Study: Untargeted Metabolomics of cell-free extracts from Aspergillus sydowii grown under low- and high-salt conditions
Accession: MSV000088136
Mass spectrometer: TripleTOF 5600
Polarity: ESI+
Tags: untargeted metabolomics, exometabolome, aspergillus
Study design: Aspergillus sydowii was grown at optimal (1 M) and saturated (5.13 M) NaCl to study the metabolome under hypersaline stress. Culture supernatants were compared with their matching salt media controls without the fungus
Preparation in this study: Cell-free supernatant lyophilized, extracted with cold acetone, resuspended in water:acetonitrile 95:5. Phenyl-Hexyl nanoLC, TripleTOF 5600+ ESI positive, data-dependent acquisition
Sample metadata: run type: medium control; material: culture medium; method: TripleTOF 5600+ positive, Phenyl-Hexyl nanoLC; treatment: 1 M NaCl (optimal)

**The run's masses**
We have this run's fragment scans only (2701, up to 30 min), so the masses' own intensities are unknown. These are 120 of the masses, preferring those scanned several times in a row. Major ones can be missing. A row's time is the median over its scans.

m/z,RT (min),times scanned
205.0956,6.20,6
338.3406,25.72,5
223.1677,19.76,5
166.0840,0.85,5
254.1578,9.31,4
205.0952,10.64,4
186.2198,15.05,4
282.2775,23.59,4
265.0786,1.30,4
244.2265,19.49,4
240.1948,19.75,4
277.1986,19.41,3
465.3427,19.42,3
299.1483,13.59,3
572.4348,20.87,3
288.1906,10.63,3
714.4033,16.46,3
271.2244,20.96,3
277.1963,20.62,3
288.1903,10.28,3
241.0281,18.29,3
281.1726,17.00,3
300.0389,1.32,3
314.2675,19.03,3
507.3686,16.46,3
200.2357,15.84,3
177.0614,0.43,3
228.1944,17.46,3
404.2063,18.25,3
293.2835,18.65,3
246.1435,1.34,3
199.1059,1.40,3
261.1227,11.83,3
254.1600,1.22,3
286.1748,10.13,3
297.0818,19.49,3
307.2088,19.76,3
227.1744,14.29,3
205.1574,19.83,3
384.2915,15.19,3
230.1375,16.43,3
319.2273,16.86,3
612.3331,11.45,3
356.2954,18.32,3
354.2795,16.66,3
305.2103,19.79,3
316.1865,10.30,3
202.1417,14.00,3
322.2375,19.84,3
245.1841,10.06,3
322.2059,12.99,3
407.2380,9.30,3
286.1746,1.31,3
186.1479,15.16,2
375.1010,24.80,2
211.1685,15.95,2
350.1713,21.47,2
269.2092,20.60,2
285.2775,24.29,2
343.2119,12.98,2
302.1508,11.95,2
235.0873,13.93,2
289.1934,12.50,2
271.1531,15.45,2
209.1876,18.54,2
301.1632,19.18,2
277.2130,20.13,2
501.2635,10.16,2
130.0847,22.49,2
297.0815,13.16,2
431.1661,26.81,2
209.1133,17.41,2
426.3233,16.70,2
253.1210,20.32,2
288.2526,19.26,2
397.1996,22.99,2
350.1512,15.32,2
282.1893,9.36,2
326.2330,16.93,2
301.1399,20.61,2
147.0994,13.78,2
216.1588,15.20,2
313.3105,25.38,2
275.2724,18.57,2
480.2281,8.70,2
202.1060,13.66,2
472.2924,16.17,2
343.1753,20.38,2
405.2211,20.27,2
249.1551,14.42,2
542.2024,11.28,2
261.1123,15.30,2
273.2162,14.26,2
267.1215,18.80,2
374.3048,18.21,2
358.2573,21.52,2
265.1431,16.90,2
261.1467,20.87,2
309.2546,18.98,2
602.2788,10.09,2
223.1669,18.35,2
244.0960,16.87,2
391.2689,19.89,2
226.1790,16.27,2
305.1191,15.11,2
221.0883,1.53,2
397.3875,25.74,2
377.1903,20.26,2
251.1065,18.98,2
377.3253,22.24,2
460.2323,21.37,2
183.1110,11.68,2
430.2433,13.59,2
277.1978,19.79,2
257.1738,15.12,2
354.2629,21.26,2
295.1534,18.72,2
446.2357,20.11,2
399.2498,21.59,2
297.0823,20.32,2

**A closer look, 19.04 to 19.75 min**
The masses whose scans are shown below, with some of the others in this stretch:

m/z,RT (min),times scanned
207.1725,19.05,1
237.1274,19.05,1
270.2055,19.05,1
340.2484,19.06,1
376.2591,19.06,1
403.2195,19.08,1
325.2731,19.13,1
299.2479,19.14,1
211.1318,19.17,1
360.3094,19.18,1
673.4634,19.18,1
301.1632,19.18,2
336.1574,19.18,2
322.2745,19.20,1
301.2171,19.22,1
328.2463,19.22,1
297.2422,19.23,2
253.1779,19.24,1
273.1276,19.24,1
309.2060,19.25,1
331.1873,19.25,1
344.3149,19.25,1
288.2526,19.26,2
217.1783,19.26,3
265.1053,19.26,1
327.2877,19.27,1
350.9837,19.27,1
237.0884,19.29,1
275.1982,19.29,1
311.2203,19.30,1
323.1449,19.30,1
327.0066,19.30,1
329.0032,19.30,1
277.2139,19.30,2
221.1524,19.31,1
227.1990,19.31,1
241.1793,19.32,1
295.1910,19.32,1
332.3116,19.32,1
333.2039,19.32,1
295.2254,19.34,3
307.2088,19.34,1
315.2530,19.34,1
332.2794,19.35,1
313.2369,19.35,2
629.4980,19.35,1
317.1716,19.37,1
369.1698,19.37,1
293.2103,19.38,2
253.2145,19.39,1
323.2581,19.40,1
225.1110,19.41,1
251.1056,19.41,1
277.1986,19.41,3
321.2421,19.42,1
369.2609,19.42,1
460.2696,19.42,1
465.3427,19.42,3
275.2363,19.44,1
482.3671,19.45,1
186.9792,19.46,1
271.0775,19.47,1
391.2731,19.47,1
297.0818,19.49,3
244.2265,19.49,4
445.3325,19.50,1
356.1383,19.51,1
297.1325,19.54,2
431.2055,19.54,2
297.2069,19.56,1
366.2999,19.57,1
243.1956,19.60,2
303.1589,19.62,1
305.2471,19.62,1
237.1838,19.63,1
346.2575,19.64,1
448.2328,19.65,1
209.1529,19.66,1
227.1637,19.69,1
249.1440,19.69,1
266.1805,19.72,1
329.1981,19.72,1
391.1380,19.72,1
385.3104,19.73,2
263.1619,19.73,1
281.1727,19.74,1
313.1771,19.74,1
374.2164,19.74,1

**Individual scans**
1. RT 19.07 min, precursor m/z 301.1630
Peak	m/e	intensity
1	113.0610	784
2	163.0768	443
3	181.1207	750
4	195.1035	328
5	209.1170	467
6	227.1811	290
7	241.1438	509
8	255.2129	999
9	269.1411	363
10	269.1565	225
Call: Tentative composition C15H25O6+.

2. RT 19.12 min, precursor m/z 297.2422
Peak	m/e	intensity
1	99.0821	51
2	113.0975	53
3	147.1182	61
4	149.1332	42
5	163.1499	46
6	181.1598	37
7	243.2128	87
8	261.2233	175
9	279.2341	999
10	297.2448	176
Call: Ion C18H33O3+, likely [M+H]+ of C18H32O3; structure open. Confidence 0.93. Class: Fatty Acyls.
Peaks: 99.0821: C6H11O+ (C12H22O2 lost); 113.0975: C7H13O+ (C11H20O2 lost); 147.1182: C11H15+; 149.1332: C11H17+ (C7H16O3 lost); 163.1499: C12H19+ (C6H14O3 lost); 243.2128: C18H27+ (3 H2O lost); 261.2233: C18H29O+ (2 H2O lost); 279.2341: C18H31O2+ (H2O lost); 297.2448: precursor

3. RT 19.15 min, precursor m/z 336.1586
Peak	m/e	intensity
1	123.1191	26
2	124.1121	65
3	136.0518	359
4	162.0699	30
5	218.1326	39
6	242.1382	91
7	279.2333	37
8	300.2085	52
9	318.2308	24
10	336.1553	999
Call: Tentative composition C15H27ClNO5+. Confidence 0.50.
Peaks: 123.1191: C9H15+; 124.1121: C8H14N+; 136.0518: C5H11ClNO+; 162.0699: C7H13ClNO+ (C8H14O4 lost); 218.1326: C11H21ClNO+ (C4H6O4 lost); 242.1382: C12H20NO4+ (C3H7ClO lost); 336.1553: precursor
Candidates for C15H26ClNO5 [M+H]+, with the chance of each: CC1(C)CC(OC(=O)CCC(=O)O)CC(C)(C)N1OCCCl (in silico) 15%; something else 85%

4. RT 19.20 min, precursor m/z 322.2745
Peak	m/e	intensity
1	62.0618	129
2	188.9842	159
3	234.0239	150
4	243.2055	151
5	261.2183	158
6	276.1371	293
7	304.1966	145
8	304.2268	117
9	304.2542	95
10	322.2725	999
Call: Tentative composition C20H36NO2+.

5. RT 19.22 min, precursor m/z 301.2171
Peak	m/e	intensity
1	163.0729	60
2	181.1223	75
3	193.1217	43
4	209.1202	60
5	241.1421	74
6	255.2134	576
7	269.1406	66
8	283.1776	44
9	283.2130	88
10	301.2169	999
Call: Tentative composition C20H29O2+. Confidence 0.83.
Peaks: 181.1223: C11H17O2+ (C9H12 lost); 193.1217: C12H17O2+ (C8H12 lost); 255.2134: C19H27+ (CH2O2 lost); 301.2169: precursor

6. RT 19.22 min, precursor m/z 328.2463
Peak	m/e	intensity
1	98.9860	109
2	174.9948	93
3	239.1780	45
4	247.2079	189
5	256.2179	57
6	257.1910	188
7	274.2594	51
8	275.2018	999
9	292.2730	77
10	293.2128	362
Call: Tentative composition C18H34NO4+. Confidence 0.81.
Peaks: 239.1780: C18H23+; 247.2079: C17H27O+; 257.1910: C18H25O+; 275.2018: C18H27O2+ (2 H2O + NH3 lost); 293.2128: C18H29O3+ (H2O + NH3 lost)

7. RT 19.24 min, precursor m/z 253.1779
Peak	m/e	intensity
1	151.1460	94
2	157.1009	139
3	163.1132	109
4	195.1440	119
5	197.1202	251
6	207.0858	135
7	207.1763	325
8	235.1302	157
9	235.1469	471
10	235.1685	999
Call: Tentative composition C15H25O3+. Confidence 0.65.
Peaks: 157.1009: C12H13+; 163.1132: C11H15O+ (C4H10O2 lost); 197.1202: C11H17O3+ (C4H8 lost); 207.1763: C14H23O+ (CH2O2 lost); 235.1685: C15H23O2+ (H2O lost)

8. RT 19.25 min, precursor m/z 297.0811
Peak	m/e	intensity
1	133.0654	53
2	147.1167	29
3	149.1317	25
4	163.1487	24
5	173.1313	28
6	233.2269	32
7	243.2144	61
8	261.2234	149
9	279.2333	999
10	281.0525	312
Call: Reads as siloxane background ion. This scan alone may not settle the call. Confidence 0.93.

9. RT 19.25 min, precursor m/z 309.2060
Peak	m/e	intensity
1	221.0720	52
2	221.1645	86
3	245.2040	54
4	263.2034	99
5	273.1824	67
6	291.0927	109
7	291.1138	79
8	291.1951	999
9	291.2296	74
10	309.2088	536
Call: Ion C18H29O4+, likely [M+H]+ of C18H28O4; structure open. Confidence 0.78.
Peaks: 263.2034: C17H27O2+ (CH2O2 lost); 291.1951: C18H27O3+ (H2O lost); 309.2088: precursor
Candidates for C18H28O4 [M+H]+, with the chance of each: 2,4-dihydroxy-6-undecylbenzoic acid, CCCCCCCCCCCc1cc(O)cc(O)c1C(=O)O 15%; something else 85%

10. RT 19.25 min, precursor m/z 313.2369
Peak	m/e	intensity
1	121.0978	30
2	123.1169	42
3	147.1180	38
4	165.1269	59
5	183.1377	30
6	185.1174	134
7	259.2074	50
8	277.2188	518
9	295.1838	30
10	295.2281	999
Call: Tentative composition C18H33O4+. This scan alone may not settle the call. Confidence 0.69.
Peaks: 123.1169: C9H15+ (C9H18O4 lost); 165.1269: C11H17O+ (C7H16O3 lost); 185.1174: C10H17O3+ (C8H16O lost); 259.2074: C18H27O+ (3 H2O lost); 277.2188: C18H29O2+ (2 H2O lost); 295.2281: C18H31O3+ (H2O lost)

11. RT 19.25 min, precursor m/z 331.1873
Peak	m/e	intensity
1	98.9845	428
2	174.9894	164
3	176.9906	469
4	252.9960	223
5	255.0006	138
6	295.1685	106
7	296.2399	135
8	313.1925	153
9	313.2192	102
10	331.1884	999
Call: Tentative composition C20H27O4+. This scan alone may not settle the call. Some main peaks are unassigned, so the spectrum may be mixed.

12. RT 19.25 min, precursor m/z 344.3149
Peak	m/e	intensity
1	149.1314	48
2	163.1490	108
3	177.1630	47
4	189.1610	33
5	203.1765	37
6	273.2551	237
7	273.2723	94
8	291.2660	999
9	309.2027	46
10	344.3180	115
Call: Ion C20H42NO3+, likely [M+NH4]+ of C20H38O3; structure open.

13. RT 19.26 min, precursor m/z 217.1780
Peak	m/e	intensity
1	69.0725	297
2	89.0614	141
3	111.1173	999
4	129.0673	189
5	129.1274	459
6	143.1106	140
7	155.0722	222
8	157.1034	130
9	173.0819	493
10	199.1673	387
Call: Ion C12H25O3+, likely [M+H]+ of C12H24O3; structure open.

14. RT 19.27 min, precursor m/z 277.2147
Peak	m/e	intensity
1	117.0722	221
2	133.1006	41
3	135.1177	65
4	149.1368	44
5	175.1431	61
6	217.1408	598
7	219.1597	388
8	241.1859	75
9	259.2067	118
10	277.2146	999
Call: Composition C18H29O2+; not identified further. This ion alone may not settle the call.

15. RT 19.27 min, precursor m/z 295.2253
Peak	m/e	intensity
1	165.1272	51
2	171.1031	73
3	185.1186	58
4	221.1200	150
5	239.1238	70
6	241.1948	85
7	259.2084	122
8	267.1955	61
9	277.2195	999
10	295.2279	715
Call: Ion C18H31O3+, likely [M+H]+ of C18H30O3; structure open. Confidence 0.90.
Peaks: 165.1272: C11H17O+ (C7H14O2 lost); 171.1031: C9H15O3+ (C9H16 lost); 185.1186: C10H17O3+ (C8H14 lost); 241.1948: C18H25+ (3 H2O lost); 259.2084: C18H27O+ (2 H2O lost); 267.1955: C16H27O3+ (C2H4 lost); 277.2195: C18H29O2+ (H2O lost); 295.2279: precursor

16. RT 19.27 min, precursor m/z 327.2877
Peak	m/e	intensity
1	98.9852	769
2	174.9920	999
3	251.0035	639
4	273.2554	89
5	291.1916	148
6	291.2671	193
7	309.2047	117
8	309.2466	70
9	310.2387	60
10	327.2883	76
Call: Comes out with scan 12, and the two masses fit one molecule, C20H38O3, as [M+NH4]+ there and [M+H]+ here. That would make the ion C20H39O3+.

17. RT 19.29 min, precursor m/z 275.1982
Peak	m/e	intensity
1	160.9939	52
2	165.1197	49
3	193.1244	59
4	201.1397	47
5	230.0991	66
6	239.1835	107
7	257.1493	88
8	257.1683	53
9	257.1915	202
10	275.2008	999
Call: Tentative composition C18H27O2+. This scan alone may not settle the call.

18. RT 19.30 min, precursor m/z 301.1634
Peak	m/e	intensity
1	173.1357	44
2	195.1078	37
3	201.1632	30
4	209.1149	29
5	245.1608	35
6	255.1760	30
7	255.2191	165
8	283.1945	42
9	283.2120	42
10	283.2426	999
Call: Tentative composition C15H25O6+. The call may need more than this one scan. Some main peaks are unassigned, so the spectrum may be mixed.

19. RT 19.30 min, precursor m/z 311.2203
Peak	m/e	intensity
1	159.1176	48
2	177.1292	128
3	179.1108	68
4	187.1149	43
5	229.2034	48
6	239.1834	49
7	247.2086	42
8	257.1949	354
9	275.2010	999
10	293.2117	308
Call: Ion C18H31O4+, likely [M+H]+ of C18H30O4; structure open. Confidence 0.82.
Peaks: 159.1176: C12H15+; 177.1292: C12H17O+ (C6H14O3 lost); 239.1834: C18H23+; 247.2086: C17H27O+ (CH2O2 + H2O lost); 275.2010: C18H27O2+ (2 H2O lost); 293.2117: C18H29O3+ (H2O lost)

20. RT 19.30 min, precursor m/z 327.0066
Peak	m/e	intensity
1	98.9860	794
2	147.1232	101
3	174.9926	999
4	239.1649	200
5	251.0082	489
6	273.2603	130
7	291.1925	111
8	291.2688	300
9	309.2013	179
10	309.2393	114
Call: [M+H]+ of C9H18Cl3O4P; a weak lead is Tris(1-chloro-2-propyl)phosphate, CC(CCl)OP(=O)(OC(C)CCl)OC(C)CCl or something close to it. Some main peaks are unassigned, so the spectrum may be mixed.

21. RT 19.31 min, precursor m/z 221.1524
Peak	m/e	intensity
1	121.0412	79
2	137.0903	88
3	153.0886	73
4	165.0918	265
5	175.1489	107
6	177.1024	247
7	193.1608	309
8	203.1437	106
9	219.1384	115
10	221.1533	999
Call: Tentative composition C14H21O2+. This scan alone may not settle the call.

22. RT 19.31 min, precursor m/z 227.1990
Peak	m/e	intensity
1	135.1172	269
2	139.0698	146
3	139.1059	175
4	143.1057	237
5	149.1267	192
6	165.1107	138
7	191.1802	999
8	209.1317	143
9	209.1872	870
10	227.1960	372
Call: Ion C14H27O2+, likely [M+H]+ of C14H26O2; structure open.

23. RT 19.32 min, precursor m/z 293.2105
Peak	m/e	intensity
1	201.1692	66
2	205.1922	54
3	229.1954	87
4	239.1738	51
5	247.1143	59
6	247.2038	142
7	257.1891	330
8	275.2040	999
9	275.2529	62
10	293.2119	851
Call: Ion C18H29O3+, likely [M+H]+ of C18H28O3; structure open. Confidence 0.82.
Peaks: 229.1954: C17H25+ (CH2O2 + H2O lost); 257.1891: C18H25O+ (2 H2O lost); 275.2040: C18H27O2+ (H2O lost); 293.2119: precursor

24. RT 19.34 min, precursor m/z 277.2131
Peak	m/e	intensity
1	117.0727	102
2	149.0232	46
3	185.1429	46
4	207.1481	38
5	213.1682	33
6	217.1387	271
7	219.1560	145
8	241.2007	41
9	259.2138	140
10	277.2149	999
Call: Tentative composition C18H29O2+. This ion alone may not settle the call.

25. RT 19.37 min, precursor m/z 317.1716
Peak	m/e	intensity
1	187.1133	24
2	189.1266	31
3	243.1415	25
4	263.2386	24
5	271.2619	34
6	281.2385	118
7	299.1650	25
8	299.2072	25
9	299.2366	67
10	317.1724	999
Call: Composition C17H26NaO4+; not identified further. This ion alone may not settle the call.

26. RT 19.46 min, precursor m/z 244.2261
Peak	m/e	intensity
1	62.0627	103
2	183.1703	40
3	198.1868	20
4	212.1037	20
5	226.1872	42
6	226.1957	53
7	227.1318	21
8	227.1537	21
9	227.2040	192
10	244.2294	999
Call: [M+H]+ of C14H29NO2; probably N-lauroylethanolamine, CCCCCCCCCCCC(=O)NCCO or a near isomer.

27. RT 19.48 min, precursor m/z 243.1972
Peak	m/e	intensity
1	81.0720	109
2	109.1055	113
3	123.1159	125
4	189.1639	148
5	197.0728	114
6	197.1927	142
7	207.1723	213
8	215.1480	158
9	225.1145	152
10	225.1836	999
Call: Tentative composition C14H27O3+. Confidence 0.61.
Peaks: 81.0720: C6H9+ (C8H18O3 lost); 123.1159: C9H15+ (C5H12O3 lost); 189.1639: C14H21+ (3 H2O lost); 197.1927: C13H25O+ (CH2O2 lost); 225.1836: C14H25O2+ (H2O lost)
Candidates for C14H26O3 [M+H]+, with the chance of each: 6-Ketomyristic acid, CCCCCCCCC(=O)CCCCC(=O)O 15%; 3-oxotetradecanoic acid, CCCCCCCCCCCC(=O)CC(=O)O 5%; 4-keto myristic acid, CCCCCCCCCCC(=O)CCC(=O)O 5%; 7-Oxotetradecanoic acid, CCCCCCCC(=O)CCCCCC(=O)O 4%; something else 71%

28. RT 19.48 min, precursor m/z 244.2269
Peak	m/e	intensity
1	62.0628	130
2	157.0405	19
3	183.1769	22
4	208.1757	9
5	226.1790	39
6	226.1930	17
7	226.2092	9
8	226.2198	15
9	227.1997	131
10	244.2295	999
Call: Tentative composition C14H30NO2+. This scan alone may not settle the call.

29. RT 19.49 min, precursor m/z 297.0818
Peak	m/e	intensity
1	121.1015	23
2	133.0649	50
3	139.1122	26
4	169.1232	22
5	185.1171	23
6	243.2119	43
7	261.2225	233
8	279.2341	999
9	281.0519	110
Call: Reads as siloxane background ion. This scan alone may not settle the call. Confidence 0.93.

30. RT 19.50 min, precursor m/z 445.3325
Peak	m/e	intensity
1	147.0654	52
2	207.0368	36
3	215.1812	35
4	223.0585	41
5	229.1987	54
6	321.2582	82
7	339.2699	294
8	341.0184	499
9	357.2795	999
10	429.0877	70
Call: Composition C28H45O4+; not identified further. Confidence 0.92.
Peaks: 147.0654: C6H11O4+; 229.1987: C17H25+; 339.2699: C24H35O+ (C4H10O3 lost); 357.2795: C24H37O2+ (C4H8O2 lost)

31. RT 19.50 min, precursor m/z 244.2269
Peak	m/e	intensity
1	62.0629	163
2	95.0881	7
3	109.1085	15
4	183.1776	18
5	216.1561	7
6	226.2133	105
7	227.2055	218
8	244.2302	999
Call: Tentative composition C14H30NO2+. This scan alone may not settle the call.

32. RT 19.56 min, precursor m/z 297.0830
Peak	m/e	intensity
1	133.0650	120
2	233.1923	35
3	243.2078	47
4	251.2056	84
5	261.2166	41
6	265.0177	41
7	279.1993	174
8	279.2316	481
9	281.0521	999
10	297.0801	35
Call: Reads as siloxane background ion. Confidence 0.95.

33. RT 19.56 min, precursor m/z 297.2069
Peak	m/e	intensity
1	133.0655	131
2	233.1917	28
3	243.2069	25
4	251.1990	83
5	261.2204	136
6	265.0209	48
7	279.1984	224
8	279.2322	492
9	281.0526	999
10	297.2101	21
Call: Reads as siloxane background ion. Confidence 0.95.

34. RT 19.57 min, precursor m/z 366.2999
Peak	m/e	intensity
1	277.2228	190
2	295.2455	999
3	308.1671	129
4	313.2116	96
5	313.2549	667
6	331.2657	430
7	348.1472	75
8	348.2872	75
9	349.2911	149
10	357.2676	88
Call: Tentative composition C22H40NO3+. Confidence 0.88.
Peaks: 295.2455: C22H31+; 313.2549: C22H33O+ (2 H2O + NH3 lost); 331.2657: C22H35O2+ (H2O + NH3 lost)

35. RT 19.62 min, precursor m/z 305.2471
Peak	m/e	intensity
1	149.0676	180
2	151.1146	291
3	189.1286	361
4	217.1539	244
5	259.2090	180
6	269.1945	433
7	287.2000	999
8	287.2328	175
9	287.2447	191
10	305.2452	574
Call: Tentative composition C20H33O2+.

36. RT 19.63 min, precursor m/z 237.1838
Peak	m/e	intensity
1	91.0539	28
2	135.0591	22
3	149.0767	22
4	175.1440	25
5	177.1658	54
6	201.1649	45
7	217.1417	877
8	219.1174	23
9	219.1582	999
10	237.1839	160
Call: Tentative composition C15H25O2+. This ion alone may not settle the call. Some main peaks are unassigned, so the spectrum may be mixed.

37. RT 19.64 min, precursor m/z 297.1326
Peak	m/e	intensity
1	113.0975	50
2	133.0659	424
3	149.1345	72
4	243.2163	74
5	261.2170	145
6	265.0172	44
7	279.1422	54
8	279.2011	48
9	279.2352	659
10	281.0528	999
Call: Reads as siloxane background ion. Confidence 0.95.

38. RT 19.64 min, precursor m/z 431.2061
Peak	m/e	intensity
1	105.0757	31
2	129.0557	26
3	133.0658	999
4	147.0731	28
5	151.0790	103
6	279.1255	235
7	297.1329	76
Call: Ion C24H31O7+, likely [M+H]+ of C24H30O7; structure open. Confidence 0.90. Class: Benzene and substituted derivatives.
Peaks: 133.0658: C9H9O+; 279.1255: C15H19O5+ (C9H12O2 lost); 297.1329: C15H21O6+ (C9H10O lost)

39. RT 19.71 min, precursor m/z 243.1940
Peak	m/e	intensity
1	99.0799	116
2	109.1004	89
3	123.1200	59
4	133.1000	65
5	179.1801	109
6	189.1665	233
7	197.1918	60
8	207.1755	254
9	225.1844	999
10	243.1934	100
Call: Ion C14H27O3+, likely [M+H]+ of C14H26O3; structure open. Confidence 0.91. Class: Fatty Acyls.
Peaks: 99.0799: C6H11O+ (C8H16O2 lost); 109.1004: C8H13+ (C6H14O3 lost); 133.1000: C10H13+; 179.1801: C13H23+ (CH2O2 + H2O lost); 189.1665: C14H21+ (3 H2O lost); 197.1918: C13H25O+ (CH2O2 lost); 207.1755: C14H23O+ (2 H2O lost); 225.1844: C14H25O2+ (H2O lost)

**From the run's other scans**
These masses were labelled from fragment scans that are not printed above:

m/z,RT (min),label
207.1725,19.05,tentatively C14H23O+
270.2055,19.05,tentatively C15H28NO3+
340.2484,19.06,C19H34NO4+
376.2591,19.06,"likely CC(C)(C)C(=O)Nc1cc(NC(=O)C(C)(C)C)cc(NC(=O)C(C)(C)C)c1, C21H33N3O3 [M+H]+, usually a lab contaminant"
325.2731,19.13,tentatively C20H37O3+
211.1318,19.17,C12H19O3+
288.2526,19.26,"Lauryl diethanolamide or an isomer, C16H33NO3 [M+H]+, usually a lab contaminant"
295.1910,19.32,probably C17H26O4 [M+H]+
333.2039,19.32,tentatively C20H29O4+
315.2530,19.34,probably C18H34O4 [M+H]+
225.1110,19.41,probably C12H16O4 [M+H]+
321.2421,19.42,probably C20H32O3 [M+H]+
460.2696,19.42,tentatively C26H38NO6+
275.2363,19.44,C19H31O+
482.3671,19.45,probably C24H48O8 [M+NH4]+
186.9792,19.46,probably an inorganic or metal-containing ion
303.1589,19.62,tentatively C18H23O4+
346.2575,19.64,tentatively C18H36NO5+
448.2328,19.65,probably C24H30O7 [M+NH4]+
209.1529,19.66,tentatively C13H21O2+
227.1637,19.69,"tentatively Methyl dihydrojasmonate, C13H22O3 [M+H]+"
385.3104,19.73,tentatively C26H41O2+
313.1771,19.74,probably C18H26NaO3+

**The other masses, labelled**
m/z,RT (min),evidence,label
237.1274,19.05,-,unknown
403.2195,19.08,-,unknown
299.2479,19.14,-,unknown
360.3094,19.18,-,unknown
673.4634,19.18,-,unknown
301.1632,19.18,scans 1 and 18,tentatively C15H25O6+
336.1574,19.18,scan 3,tentatively C15H27ClNO5+
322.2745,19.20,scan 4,tentatively C20H36NO2+
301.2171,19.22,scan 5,tentatively C20H29O2+
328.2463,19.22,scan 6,tentatively C18H34NO4+
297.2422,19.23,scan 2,probably C18H32O3 [M+H]+
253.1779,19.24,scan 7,tentatively C15H25O3+
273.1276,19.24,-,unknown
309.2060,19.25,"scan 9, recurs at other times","probably C18H28O4 [M+H]+ (perhaps background, or a peak's tail)"
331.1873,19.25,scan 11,tentatively C20H27O4+ (the spectrum may be mixed)
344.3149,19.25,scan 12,probably C20H38O3 [M+NH4]+
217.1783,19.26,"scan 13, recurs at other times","probably C12H24O3 [M+H]+ (perhaps background, or a peak's tail)"
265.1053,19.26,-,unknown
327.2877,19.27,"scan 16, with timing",probably [M+H]+ of the molecule that gives 344.3149 (C20H38O3)
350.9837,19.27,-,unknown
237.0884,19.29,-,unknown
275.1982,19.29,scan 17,tentatively C18H27O2+
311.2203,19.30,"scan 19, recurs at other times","probably C18H30O4 [M+H]+ (perhaps background, or a peak's tail)"
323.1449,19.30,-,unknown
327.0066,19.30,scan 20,"tentatively Tris(1-chloro-2-propyl)phosphate or an isomer, C9H18Cl3O4P [M+H]+ (the spectrum may be mixed), usually a lab contaminant"
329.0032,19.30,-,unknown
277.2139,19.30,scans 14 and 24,probably C18H29O2+
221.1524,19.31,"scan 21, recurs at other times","tentatively C14H21O2+ (perhaps background, or a peak's tail)"
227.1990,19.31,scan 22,probably C14H26O2 [M+H]+
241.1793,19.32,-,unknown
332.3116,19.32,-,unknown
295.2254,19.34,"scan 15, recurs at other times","probably C18H30O3 [M+H]+ (perhaps background, or a peak's tail)"
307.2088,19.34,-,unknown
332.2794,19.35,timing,probably [M+NH4]+ of the molecule that gives 315.2530 (C18H34O4)
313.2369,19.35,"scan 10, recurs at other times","tentatively C18H33O4+ (perhaps background, or a peak's tail)"
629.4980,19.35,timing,probably [2M+H]+ of the molecule that gives 315.2530 (C18H34O4)
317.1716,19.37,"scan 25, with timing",probably [M+Na]+ of the molecule that gives 295.1910 (C17H26O4)
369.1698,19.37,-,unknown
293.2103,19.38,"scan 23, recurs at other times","probably C18H28O3 [M+H]+ (perhaps background, or a peak's tail)"
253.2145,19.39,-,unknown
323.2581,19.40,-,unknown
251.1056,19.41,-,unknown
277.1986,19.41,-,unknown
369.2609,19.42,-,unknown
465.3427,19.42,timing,probably [M+H]+ of the molecule that gives 482.3671 (C24H48O8)
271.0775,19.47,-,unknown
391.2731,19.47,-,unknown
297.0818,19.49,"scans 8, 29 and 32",probably a siloxane background ion
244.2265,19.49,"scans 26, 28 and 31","likely N-lauroylethanolamine or an isomer, C14H29NO2 [M+H]+"
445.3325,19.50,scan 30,C28H45O4+
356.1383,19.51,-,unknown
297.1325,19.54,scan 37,probably a siloxane background ion
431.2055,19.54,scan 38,probably C24H30O7 [M+H]+
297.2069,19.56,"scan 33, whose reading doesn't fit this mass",unknown
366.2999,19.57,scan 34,tentatively C22H40NO3+
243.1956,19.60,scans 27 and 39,probably C14H26O3 [M+H]+
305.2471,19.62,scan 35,tentatively C20H33O2+
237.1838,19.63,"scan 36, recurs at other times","tentatively C15H25O2+ (the spectrum may be mixed) (perhaps background, or a peak's tail)"
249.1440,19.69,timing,probably [M+Na]+ of the molecule that gives 227.1637 (tentatively Methyl dihydrojasmonate)
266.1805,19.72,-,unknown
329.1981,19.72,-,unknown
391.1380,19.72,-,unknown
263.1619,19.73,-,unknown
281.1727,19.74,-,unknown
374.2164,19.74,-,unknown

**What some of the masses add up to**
- At 19.25 min, 2 masses probably come from one molecule, C20H38O3: 344.3149 [M+NH4]+ and 327.2877 [M+H]+.
- At 19.32 min, 2 masses probably come from one molecule, C17H26O4: 295.1910 [M+H]+ and 317.1716 [M+Na]+.
- At 19.34 min, 3 masses probably come from one molecule, C18H34O4: 315.2530 [M+H]+, 332.2794 [M+NH4]+ and 629.4980 [2M+H]+.
- At 19.45 min, 2 masses probably come from one molecule, C24H48O8: 482.3671 [M+NH4]+ and 465.3427 [M+H]+.
- At 19.69 min, 2 masses probably come from one molecule, tentatively Methyl dihydrojasmonate (C13H22O3): 227.1637 [M+H]+ and 249.1440 [M+Na]+.